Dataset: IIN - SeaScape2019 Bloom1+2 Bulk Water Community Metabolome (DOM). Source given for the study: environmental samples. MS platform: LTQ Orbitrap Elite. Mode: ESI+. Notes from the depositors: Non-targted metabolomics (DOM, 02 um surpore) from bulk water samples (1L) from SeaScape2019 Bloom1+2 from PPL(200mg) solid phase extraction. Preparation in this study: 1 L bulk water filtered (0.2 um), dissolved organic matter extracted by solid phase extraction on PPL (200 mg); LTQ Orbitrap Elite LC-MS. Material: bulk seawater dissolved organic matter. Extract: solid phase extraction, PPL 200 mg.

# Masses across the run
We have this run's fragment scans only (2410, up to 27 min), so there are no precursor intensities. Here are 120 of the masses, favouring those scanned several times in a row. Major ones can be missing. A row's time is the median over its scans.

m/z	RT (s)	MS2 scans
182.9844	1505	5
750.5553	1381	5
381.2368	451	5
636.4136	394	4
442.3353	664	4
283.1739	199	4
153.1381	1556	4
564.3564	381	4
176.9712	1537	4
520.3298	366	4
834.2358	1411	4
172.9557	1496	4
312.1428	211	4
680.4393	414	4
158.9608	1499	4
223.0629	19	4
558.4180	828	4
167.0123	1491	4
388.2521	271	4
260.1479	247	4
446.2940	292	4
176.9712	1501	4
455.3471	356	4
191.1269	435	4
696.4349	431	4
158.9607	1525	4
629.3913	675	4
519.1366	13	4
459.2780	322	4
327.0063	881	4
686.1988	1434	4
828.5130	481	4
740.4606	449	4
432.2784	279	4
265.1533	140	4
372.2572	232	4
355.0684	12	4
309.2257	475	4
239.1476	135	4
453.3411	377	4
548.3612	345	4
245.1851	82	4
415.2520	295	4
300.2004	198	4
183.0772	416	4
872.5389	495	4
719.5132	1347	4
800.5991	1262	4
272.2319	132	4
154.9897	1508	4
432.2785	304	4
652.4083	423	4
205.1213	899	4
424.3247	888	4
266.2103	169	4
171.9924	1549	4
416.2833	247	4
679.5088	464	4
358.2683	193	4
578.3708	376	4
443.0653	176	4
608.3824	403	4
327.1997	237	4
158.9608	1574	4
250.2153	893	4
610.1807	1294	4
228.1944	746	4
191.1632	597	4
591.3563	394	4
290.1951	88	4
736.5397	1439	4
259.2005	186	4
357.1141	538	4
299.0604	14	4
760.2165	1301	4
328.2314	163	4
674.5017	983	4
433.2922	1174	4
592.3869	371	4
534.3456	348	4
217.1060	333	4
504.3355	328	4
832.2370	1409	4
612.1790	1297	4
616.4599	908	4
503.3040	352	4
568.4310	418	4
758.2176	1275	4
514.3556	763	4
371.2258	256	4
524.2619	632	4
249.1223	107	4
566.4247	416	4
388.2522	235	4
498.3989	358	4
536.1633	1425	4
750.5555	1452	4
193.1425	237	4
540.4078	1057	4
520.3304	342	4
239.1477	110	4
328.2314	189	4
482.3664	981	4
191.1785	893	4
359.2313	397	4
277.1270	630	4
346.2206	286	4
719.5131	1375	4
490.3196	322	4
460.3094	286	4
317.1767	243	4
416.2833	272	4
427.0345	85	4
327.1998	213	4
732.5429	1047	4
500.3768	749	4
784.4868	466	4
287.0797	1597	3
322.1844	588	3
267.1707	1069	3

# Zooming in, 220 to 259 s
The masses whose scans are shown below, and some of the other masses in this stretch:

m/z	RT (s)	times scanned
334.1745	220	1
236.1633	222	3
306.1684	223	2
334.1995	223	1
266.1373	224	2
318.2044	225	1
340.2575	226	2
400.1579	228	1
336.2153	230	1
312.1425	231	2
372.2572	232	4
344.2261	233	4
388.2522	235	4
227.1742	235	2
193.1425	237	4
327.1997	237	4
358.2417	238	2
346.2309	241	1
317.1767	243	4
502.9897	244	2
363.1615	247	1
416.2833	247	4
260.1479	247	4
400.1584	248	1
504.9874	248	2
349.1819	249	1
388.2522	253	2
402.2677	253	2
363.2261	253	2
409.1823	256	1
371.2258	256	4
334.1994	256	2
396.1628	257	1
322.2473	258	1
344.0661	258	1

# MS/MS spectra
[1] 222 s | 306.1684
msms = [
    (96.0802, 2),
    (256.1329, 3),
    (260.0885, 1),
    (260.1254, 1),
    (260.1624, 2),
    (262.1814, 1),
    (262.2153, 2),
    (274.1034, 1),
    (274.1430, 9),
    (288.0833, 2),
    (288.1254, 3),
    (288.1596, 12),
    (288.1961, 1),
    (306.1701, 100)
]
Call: Likely formula C17H23NO4 ([M+H]+, ion C17H24NO4+).
Peak formulas, by exact mass:
  96.0802 = C6H10N+
  256.1329 = C16H18NO2+
  274.1430 = C16H20NO3+ loss of CH4O
  288.1596 = C17H22NO3+ loss of H2O
  306.1701 = C17H24NO4+ (precursor)
Possible structures for C17H23NO4 [M+H]+ (probability):
  COC1CC=C2CCN3CCCC4(O)COC(=O)C=C4C23C1: 21%
  COC1CC=C2CCN3CCCC4(CO)OC(=O)C=C4C23C1: 6%
  CCC1=CC2CC3(OC(=O)C=C13)C1CCC(C(OC)OC)N21: 4%
  COC(=O)CCC1CC2=CC(=O)OC23CC1N1CCCCC13 (in silico): 3%
  something else: 66%

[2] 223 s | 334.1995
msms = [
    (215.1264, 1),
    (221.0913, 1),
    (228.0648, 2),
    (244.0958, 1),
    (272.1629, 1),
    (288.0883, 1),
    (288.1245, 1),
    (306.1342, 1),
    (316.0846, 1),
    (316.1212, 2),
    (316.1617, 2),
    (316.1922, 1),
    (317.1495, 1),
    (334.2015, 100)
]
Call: Best ion formula, uncertain: C19H28NO4+.

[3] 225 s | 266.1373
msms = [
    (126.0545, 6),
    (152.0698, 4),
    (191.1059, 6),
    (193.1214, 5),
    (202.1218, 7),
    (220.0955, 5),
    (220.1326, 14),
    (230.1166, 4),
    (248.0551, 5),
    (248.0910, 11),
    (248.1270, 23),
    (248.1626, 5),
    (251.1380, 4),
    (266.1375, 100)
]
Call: Composition C14H20NO4+; not identified further.
Peak formulas, by exact mass:
  126.0545 = C6H8NO2+
  152.0698 = C8H10NO2+
  191.1059 = C12H15O2+ loss of C2H5NO2
  193.1214 = C12H17O2+ loss of C2H3NO2
  202.1218 = C13H16NO+ loss of CH2O2 + H2O
  220.0955 = C12H14NO3+ loss of C2H6O
  220.1326 = C13H18NO2+ loss of CH2O2
  230.1166 = C14H16NO2+ loss of 2 H2O
  248.1270 = C14H18NO3+ loss of H2O
  266.1375 = C14H20NO4+ (precursor)

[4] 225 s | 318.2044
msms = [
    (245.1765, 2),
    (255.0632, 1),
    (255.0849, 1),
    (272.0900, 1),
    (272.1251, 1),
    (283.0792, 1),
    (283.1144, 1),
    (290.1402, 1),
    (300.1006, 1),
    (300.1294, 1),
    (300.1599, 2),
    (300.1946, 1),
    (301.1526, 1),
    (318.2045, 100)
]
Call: Best ion formula, uncertain: C19H28NO3+.

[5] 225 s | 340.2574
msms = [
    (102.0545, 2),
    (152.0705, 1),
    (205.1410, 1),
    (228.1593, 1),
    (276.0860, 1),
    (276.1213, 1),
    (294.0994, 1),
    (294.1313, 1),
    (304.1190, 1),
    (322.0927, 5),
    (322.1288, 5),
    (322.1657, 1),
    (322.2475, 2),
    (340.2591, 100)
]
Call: Precursor loses H2O to 322.2475. Fragments with one fitting formula: 152.0705 C8H10NO2+, 102.0545 C4H8NO2+.

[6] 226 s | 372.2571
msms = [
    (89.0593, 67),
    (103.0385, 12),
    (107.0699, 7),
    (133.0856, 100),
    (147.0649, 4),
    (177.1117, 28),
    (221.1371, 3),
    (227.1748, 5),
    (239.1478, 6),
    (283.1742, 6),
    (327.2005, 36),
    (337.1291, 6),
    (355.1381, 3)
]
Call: Likely formula C16H34O8 ([M+NH4]+, ion C16H38NO8+). Class: Organooxygen compounds.
Peak formulas, by exact mass:
  89.0593 = C4H9O2+
  103.0385 = C4H7O3+
  107.0699 = C4H11O3+
  133.0856 = C6H13O3+
  147.0649 = C6H11O4+
  177.1117 = C8H17O4+
  239.1478 = C10H23O6+
  283.1742 = C12H27O7+ loss of C4H11NO
  327.2005 = C14H31O8+ loss of C2H7N
Possible structures for C16H34O8 [M+NH4]+ (probability):
  CCOCCOCCOCCOCCOCCOCCOCCO: 20%
  something else: 80%

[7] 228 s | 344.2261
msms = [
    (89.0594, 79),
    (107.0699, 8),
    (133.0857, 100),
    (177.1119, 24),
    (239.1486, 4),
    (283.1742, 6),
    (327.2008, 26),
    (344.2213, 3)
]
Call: [M+NH4]+ of C14H30O8: heptaethylene glycol, OCCOCCOCCOCCOCCOCCOCCO. Class: Organooxygen compounds.
Peak formulas, by exact mass:
  89.0594 = C4H9O2+ from *CCOCCO
  107.0699 = C4H11O3+ from *OCCOCCO
  133.0857 = C6H13O3+ from *CCOCCOCCO
  177.1119 = C8H17O4+ from *CCOCCOCCOCCO
  283.1742 = C12H27O7+ from *OCCOCCOCCOCCOCCOCCO
  327.2008 = C14H31O8+ loss of NH3
Possible structures for C14H30O8 [M+NH4]+ (probability):
  heptaethylene glycol, OCCOCCOCCOCCOCCOCCOCCO: 96%
  something else: 4%

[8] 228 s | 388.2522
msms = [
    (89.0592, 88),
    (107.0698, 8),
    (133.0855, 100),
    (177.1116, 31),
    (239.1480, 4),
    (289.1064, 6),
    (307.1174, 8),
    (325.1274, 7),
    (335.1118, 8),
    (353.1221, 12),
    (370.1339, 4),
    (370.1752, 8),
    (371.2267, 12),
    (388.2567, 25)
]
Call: Octaethylene glycol, OCCOCCOCCOCCOCCOCCOCCOCCO or a close isomer (C16H34O9, [M+NH4]+). Class: Organooxygen compounds.
Peak formulas, by exact mass:
  89.0592 = C4H9O2+
  107.0698 = C4H11O3+
  133.0855 = C6H13O3+
  177.1116 = C8H17O4+
  239.1480 = C10H23O6+
  371.2267 = C16H35O9+ loss of NH3
  388.2567 = C16H38NO9+ (precursor)
Possible structures for C16H34O9 [M+NH4]+ (probability):
  Octaethylene glycol, OCCOCCOCCOCCOCCOCCOCCOCCO: 44%
  something else: 56%

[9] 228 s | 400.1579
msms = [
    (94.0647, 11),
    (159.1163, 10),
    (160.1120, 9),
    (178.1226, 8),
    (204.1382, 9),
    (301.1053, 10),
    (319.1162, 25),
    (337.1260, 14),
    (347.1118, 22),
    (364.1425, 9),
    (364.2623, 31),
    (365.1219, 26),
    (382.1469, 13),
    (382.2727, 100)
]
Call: Composition C18H26NO9+; not identified further.

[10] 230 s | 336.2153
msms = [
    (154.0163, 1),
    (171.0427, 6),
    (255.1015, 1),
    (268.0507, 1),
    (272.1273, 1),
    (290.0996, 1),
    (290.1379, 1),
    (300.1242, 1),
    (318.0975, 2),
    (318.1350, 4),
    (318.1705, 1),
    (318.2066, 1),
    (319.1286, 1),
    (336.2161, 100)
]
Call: Best ion formula, uncertain: C19H30NO4+.

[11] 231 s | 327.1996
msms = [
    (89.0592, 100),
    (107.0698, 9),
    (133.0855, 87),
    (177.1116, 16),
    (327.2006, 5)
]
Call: Composition C14H31O8+; not identified further.
Peak formulas, by exact mass:
  89.0592 = C4H9O2+
  107.0698 = C4H11O3+
  133.0855 = C6H13O3+
  177.1116 = C8H17O4+
  327.2006 = C14H31O8+ (precursor)

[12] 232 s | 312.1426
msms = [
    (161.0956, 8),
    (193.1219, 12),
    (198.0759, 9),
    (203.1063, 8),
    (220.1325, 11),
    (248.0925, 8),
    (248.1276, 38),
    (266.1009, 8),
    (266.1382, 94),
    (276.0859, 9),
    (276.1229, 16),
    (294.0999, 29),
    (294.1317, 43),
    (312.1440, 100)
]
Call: [M+H]+ of C15H21NO6. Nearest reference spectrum 3-Pyrrolidineacetic acid, 2-carboxy-4-[(1Z,3E,5R)-5-carboxy-1-methyl-1,3-hexadien-1-yl]-, (2S,3S,4S)-, CC(=CC=CC(C)C(=O)O)C1CNC(C(=O)O)C1CC(=O)O; the fit is partial, so an isomer is as likely.
Peak formulas, by exact mass:
  161.0956 = C11H13O+
  193.1219 = C12H17O2+
  198.0759 = C9H12NO4+
  203.1063 = C13H15O2+
  220.1325 = C13H18NO2+ loss of C2H4O4
  248.1276 = C14H18NO3+ loss of CH2O2 + H2O
  266.1382 = C14H20NO4+ loss of CH2O2
  294.1317 = C15H20NO5+ loss of H2O
  312.1440 = C15H22NO6+ (precursor)

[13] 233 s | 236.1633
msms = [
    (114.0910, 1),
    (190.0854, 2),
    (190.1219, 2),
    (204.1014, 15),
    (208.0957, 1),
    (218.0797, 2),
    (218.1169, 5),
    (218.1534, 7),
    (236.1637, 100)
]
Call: Likely formula C14H21NO2 ([M+H]+, ion C14H22NO2+).

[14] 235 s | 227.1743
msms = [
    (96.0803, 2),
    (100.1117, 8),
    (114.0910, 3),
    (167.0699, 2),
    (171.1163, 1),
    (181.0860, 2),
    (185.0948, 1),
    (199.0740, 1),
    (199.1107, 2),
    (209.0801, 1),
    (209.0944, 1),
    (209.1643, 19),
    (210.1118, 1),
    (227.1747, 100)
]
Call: Likely formula C12H22N2O2 ([M+H]+, ion C12H23N2O2+). A better scan would help confirm this.
Peak formulas, by exact mass:
  96.0803 = C6H10N+
  100.1117 = C6H14N+
  114.0910 = C6H12NO+
  209.1643 = C12H21N2O+ loss of H2O
  227.1747 = C12H23N2O2+ (precursor)
Possible structures for C12H22N2O2 [M+H]+ (probability):
  1,8-diazacyclotetradeca-7,14-diene-7,14-diol, OC1=NCCCCCC(O)=NCCCCC1: 38%
  1,8-diazacyclotetradecane-2,7-dione, O=C1CCCCC(=O)NCCCCCCN1: 10%
  6-(3,4,5,6-tetrahydro-2H-azepin-7-ylamino)hexanoic acid, O=C(O)CCCCCNC1=NCCCCC1: 5%
  something else: 47%

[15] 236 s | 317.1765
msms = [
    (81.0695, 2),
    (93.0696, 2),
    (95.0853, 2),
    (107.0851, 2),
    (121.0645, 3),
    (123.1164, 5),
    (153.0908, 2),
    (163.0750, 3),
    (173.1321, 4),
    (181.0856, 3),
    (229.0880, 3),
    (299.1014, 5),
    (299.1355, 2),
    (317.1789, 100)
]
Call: Fragments with one fitting formula: 173.1321 C13H17+, 153.0908 C9H13O2+, 123.1164 C9H15+, 107.0851 C8H11+, 95.0853 C7H11+, 93.0696 C7H9+, 81.0695 C6H9+.

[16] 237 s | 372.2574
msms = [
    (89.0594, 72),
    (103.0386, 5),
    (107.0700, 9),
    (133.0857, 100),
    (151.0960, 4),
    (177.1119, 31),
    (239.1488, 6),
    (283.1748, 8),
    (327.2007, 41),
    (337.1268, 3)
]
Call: Likely formula C16H34O8 ([M+NH4]+, ion C16H38NO8+). Class: Organooxygen compounds.
Peak formulas, by exact mass:
  89.0594 = C4H9O2+
  103.0386 = C4H7O3+
  107.0700 = C4H11O3+
  133.0857 = C6H13O3+
  177.1119 = C8H17O4+
  239.1488 = C10H23O6+
  283.1748 = C12H27O7+ loss of C4H11NO
  327.2007 = C14H31O8+ loss of C2H7N
Possible structures for C16H34O8 [M+NH4]+ (probability):
  CCOCCOCCOCCOCCOCCOCCOCCO: 20%
  something else: 80%

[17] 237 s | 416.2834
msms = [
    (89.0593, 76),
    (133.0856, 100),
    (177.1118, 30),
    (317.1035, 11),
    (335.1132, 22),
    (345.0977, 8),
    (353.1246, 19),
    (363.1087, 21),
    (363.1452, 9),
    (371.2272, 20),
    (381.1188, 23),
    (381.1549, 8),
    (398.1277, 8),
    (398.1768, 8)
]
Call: Likely formula C18H38O9 ([M+NH4]+, ion C18H42NO9+). Class: Organooxygen compounds.
Peak formulas, by exact mass:
  89.0593 = C4H9O2+
  133.0856 = C6H13O3+
  177.1118 = C8H17O4+
  371.2272 = C16H35O9+ loss of C2H7N

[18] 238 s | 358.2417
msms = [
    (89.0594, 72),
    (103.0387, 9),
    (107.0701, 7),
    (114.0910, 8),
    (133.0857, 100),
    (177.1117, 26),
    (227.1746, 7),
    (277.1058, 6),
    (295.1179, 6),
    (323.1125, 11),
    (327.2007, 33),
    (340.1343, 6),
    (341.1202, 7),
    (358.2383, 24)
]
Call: Likely formula C15H32O8 ([M+NH4]+, ion C15H36NO8+).
Peak formulas, by exact mass:
  89.0594 = C4H9O2+
  103.0387 = C4H7O3+
  107.0701 = C4H11O3+
  133.0857 = C6H13O3+
  177.1117 = C8H17O4+
  327.2007 = C14H31O8+ loss of CH5N
  358.2383 = C15H36NO8+ (precursor)

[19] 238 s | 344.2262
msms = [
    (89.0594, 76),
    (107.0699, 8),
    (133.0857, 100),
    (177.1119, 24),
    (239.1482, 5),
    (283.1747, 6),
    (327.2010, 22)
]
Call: [M+NH4]+ of C14H30O8: heptaethylene glycol, OCCOCCOCCOCCOCCOCCOCCO.
Peak formulas, by exact mass:
  89.0594 = C4H9O2+ from *CCOCCO
  107.0699 = C4H11O3+ from *OCCOCCO
  133.0857 = C6H13O3+ from *CCOCCOCCO
  177.1119 = C8H17O4+ from *CCOCCOCCOCCO
  239.1482 = C10H23O6+ from *OCCOCCOCCOCCOCCO
  283.1747 = C12H27O7+ from *OCCOCCOCCOCCOCCOCCO
  327.2010 = C14H31O8+ loss of NH3
Possible structures for C14H30O8 [M+NH4]+ (probability):
  heptaethylene glycol, OCCOCCOCCOCCOCCOCCOCCO: 96%
  something else: 4%

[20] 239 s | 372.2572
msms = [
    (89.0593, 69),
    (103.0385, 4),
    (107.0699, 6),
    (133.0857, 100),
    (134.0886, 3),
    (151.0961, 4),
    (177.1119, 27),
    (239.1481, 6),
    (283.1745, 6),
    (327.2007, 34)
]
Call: Likely formula C16H34O8 ([M+NH4]+, ion C16H38NO8+). Class: Organooxygen compounds.
Peak formulas, by exact mass:
  89.0593 = C4H9O2+
  107.0699 = C4H11O3+
  133.0857 = C6H13O3+
  177.1119 = C8H17O4+
  239.1481 = C10H23O6+
  283.1745 = C12H27O7+ loss of C4H11NO
  327.2007 = C14H31O8+ loss of C2H7N
Possible structures for C16H34O8 [M+NH4]+ (probability):
  CCOCCOCCOCCOCCOCCOCCOCCO: 20%
  something else: 80%

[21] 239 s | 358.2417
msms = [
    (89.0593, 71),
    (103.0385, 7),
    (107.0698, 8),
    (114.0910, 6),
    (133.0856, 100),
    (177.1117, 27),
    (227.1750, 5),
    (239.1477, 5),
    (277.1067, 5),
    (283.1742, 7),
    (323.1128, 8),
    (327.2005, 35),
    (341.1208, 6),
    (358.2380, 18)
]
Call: Likely formula C15H32O8 ([M+NH4]+, ion C15H36NO8+). Class: Organooxygen compounds.
Peak formulas, by exact mass:
  89.0593 = C4H9O2+
  103.0385 = C4H7O3+
  107.0698 = C4H11O3+
  133.0856 = C6H13O3+
  177.1117 = C8H17O4+
  239.1477 = C10H23O6+
  283.1742 = C12H27O7+ loss of C3H9NO
  327.2005 = C14H31O8+ loss of CH5N

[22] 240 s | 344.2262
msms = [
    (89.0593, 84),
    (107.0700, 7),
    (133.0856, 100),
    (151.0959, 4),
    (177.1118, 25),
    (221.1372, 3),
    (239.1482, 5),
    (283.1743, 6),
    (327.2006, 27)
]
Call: [M+NH4]+ of C14H30O8: heptaethylene glycol, OCCOCCOCCOCCOCCOCCOCCO. Class: Organooxygen compounds.
Peak formulas, by exact mass:
  89.0593 = C4H9O2+ from *CCOCCO
  107.0700 = C4H11O3+ from *OCCOCCO
  133.0856 = C6H13O3+ from *CCOCCOCCO
  177.1118 = C8H17O4+ from *CCOCCOCCOCCO
  239.1482 = C10H23O6+ from *OCCOCCOCCOCCOCCO
  283.1743 = C12H27O7+ from *OCCOCCOCCOCCOCCOCCO
  327.2006 = C14H31O8+ loss of NH3
Possible structures for C14H30O8 [M+NH4]+ (probability):
  heptaethylene glycol, OCCOCCOCCOCCOCCOCCOCCO: 96%
  something else: 4%

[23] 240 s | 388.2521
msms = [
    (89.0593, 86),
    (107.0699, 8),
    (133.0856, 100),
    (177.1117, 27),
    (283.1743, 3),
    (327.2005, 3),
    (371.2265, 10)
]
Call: [M+NH4]+ of C16H34O9: Octaethylene glycol, OCCOCCOCCOCCOCCOCCOCCOCCO. Class: Organooxygen compounds.
Peak formulas, by exact mass:
  89.0593 = C4H9O2+ from *CCOCCO
  107.0699 = C4H11O3+ from *OCCOCCO
  133.0856 = C6H13O3+ from *CCOCCOCCO
  177.1117 = C8H17O4+ from *CCOCCOCCOCCO
  371.2265 = C16H35O9+ loss of NH3
Possible structures for C16H34O9 [M+NH4]+ (probability):
  Octaethylene glycol, OCCOCCOCCOCCOCCOCCOCCOCCO: 90%
  something else: 10%

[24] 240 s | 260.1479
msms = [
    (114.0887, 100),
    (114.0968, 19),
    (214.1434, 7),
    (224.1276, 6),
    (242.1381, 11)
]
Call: Best ion formula, uncertain: C12H22NO5+. The call may need more than this one scan.

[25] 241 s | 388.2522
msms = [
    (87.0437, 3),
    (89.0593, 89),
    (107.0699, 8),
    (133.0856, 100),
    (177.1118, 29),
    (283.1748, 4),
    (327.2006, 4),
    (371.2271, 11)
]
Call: [M+NH4]+ of C16H34O9: Octaethylene glycol, OCCOCCOCCOCCOCCOCCOCCOCCO. Class: Organooxygen compounds.
Peak formulas, by exact mass:
  89.0593 = C4H9O2+ from *CCOCCO
  107.0699 = C4H11O3+ from *OCCOCCO
  133.0856 = C6H13O3+ from *CCOCCOCCO
  177.1118 = C8H17O4+ from *CCOCCOCCOCCO
  371.2271 = C16H35O9+ loss of NH3
Possible structures for C16H34O9 [M+NH4]+ (probability):
  Octaethylene glycol, OCCOCCOCCOCCOCCOCCOCCOCCO: 90%
  something else: 10%

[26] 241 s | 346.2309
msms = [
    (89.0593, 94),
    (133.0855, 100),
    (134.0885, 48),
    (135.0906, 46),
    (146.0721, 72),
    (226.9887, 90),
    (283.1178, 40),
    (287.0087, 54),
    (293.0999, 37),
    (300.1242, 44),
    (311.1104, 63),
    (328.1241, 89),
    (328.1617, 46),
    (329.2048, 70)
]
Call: Precursor loses NH3 to 329.2048. Fragments with one fitting formula: 135.0906 C8H11N2+, 133.0855 C6H13O3+, 89.0593 C4H9O2+. Often a marker: 133.0855 (polyethylene glycol unit), 89.0593 (polyethylene glycol unit); isomers are possible.

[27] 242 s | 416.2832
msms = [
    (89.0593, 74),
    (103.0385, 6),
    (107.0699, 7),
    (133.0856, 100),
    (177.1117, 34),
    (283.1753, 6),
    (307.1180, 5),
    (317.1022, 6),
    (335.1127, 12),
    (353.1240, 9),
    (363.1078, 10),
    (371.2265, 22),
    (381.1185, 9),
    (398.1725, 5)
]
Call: Likely formula C18H38O9 ([M+NH4]+, ion C18H42NO9+). Class: Organooxygen compounds.
Peak formulas, by exact mass:
  89.0593 = C4H9O2+
  103.0385 = C4H7O3+
  107.0699 = C4H11O3+
  133.0856 = C6H13O3+
  177.1117 = C8H17O4+
  283.1753 = C12H27O7+
  371.2265 = C16H35O9+ loss of C2H7N

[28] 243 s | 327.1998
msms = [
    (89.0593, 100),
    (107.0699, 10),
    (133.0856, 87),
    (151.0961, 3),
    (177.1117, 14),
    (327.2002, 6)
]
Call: Composition C14H31O8+; not identified further.
Peak formulas, by exact mass:
  89.0593 = C4H9O2+
  107.0699 = C4H11O3+
  133.0856 = C6H13O3+
  177.1117 = C8H17O4+
  327.2002 = C14H31O8+ (precursor)

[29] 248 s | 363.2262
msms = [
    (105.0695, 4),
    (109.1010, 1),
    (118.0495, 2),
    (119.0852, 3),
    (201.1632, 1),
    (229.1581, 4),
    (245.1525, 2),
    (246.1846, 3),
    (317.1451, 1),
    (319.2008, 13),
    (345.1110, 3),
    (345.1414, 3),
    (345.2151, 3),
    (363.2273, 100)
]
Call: Best ion formula, uncertain: C20H31N2O4+.
Peak formulas, by exact mass:
  105.0695 = C8H9+
  109.1010 = C8H13+
  118.0495 = C4H8NO3+
  119.0852 = C9H11+
  201.1632 = C15H21+
  229.1581 = C16H21O+
  245.1525 = C16H21O2+
  246.1846 = C16H24NO+
  319.2008 = C18H27N2O3+ loss of C2H4O
  345.2151 = C20H29N2O3+ loss of H2O
  363.2273 = C20H31N2O4+ (precursor)

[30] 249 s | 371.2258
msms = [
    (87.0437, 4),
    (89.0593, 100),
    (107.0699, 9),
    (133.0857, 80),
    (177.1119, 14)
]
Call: Composition C16H35O9+; not identified further. Class: Organooxygen compounds.
Peak formulas, by exact mass:
  87.0437 = C4H7O2+
  89.0593 = C4H9O2+
  107.0699 = C4H11O3+
  133.0857 = C6H13O3+
  177.1119 = C8H17O4+

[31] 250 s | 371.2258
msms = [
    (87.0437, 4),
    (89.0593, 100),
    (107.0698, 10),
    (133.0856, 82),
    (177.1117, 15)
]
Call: Composition C16H35O9+; not identified further. Class: Organooxygen compounds.
Peak formulas, by exact mass:
  89.0593 = C4H9O2+
  107.0698 = C4H11O3+
  133.0856 = C6H13O3+
  177.1117 = C8H17O4+

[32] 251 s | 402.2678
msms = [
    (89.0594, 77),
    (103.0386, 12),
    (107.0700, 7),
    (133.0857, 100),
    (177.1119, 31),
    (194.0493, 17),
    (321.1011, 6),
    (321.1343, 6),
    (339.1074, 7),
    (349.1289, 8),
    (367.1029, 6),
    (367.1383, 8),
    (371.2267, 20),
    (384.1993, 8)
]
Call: Likely formula C17H36O9 ([M+NH4]+, ion C17H40NO9+). Class: Organooxygen compounds.
Peak formulas, by exact mass:
  89.0594 = C4H9O2+
  103.0386 = C4H7O3+
  107.0700 = C4H11O3+
  133.0857 = C6H13O3+
  177.1119 = C8H17O4+
  371.2267 = C16H35O9+ loss of CH5N

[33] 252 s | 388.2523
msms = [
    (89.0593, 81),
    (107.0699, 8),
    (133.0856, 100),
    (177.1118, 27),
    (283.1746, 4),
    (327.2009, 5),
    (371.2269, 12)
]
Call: [M+NH4]+ of C16H34O9: Octaethylene glycol, OCCOCCOCCOCCOCCOCCOCCOCCO. Class: Organooxygen compounds.
Peak formulas, by exact mass:
  89.0593 = C4H9O2+ from *CCOCCO
  107.0699 = C4H11O3+ from *OCCOCCO
  133.0856 = C6H13O3+ from *CCOCCOCCO
  177.1118 = C8H17O4+ from *CCOCCOCCOCCO
  327.2009 = C14H31O8+ from *OCCOCCOCCOCCOCCOCCOCCO
  371.2269 = C16H35O9+ loss of NH3
Possible structures for C16H34O9 [M+NH4]+ (probability):
  Octaethylene glycol, OCCOCCOCCOCCOCCOCCOCCOCCO: 90%
  something else: 10%

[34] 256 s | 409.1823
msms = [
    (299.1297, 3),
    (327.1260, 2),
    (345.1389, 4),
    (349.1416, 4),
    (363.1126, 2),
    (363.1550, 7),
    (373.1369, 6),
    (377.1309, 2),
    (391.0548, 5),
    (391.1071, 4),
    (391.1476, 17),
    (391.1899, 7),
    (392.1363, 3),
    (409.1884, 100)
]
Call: Appears at about the same time as scan 33, and the two masses fit one molecule, C16H34O9, as [M+NH4]+ there and [M+K]+ here. Going by this scan only: No annotation.

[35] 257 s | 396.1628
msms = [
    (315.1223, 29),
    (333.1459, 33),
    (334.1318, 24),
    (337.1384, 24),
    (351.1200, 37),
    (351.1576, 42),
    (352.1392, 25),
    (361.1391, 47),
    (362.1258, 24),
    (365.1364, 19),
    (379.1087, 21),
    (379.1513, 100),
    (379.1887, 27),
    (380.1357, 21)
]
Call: Not annotated.

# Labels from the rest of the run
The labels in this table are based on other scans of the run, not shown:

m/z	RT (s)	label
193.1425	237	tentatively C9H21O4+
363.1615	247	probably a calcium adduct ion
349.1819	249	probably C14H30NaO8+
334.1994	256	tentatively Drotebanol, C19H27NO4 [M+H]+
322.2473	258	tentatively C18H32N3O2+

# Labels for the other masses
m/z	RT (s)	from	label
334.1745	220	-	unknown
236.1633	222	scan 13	probably C14H21NO2 [M+H]+
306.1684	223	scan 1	probably C17H23NO4 [M+H]+
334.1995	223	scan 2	tentatively C19H28NO4+
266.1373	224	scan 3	C14H20NO4+
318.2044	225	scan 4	tentatively C19H28NO3+
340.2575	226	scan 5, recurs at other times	unknown (perhaps background, or a peak's tail)
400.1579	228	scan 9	probably C18H26NO9+
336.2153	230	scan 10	tentatively C19H30NO4+
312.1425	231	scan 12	tentatively 3-Pyrrolidineacetic acid, 2-carboxy-4-[(1Z,3E,5R)-5-carboxy-1-methyl-1,3-hexadien-1-yl]-, (2S,3S,4S)- or an isomer, C15H21NO6 [M+H]+
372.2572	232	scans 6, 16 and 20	probably C16H34O8 [M+NH4]+, in a PEG-type series, so probably a contaminant
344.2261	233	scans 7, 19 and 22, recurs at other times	heptaethylene glycol, C14H30O8 [M+NH4]+, usually a lab contaminant (perhaps background, or a peak's tail)
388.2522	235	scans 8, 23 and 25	Octaethylene glycol or an isomer, C16H34O9 [M+NH4]+, usually a lab contaminant
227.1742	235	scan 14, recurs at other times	probably C12H22N2O2 [M+H]+ (perhaps background, or a peak's tail)
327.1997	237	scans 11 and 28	C14H31O8+, in a PEG-type series, so probably a contaminant
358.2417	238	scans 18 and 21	probably C15H32O8 [M+NH4]+, in a PEG-type series, so probably a contaminant
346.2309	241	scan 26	unknown
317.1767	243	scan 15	unknown
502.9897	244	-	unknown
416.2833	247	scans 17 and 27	probably C18H38O9 [M+NH4]+, in a PEG-type series, so probably a contaminant
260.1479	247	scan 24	tentatively C12H22NO5+
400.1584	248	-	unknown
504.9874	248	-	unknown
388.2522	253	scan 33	Octaethylene glycol, C16H34O9 [M+NH4]+, usually a lab contaminant
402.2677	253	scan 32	probably C17H36O9 [M+NH4]+, in a PEG-type series, so probably a contaminant
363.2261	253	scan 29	tentatively C20H31N2O4+
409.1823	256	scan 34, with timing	probably [M+K]+ of the molecule that gives 388.2522 (Octaethylene glycol), usually a lab contaminant
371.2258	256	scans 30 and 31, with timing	probably [M+H]+ of the molecule that gives 388.2522 (Octaethylene glycol), usually a lab contaminant
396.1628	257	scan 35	unknown
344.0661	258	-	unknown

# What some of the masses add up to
- At 253 s, 3 masses probably come from one molecule, Octaethylene glycol (C16H34O9), usually a lab contaminant: 388.2522 [M+NH4]+, 371.2258 [M+H]+ and 409.1823 [M+K]+.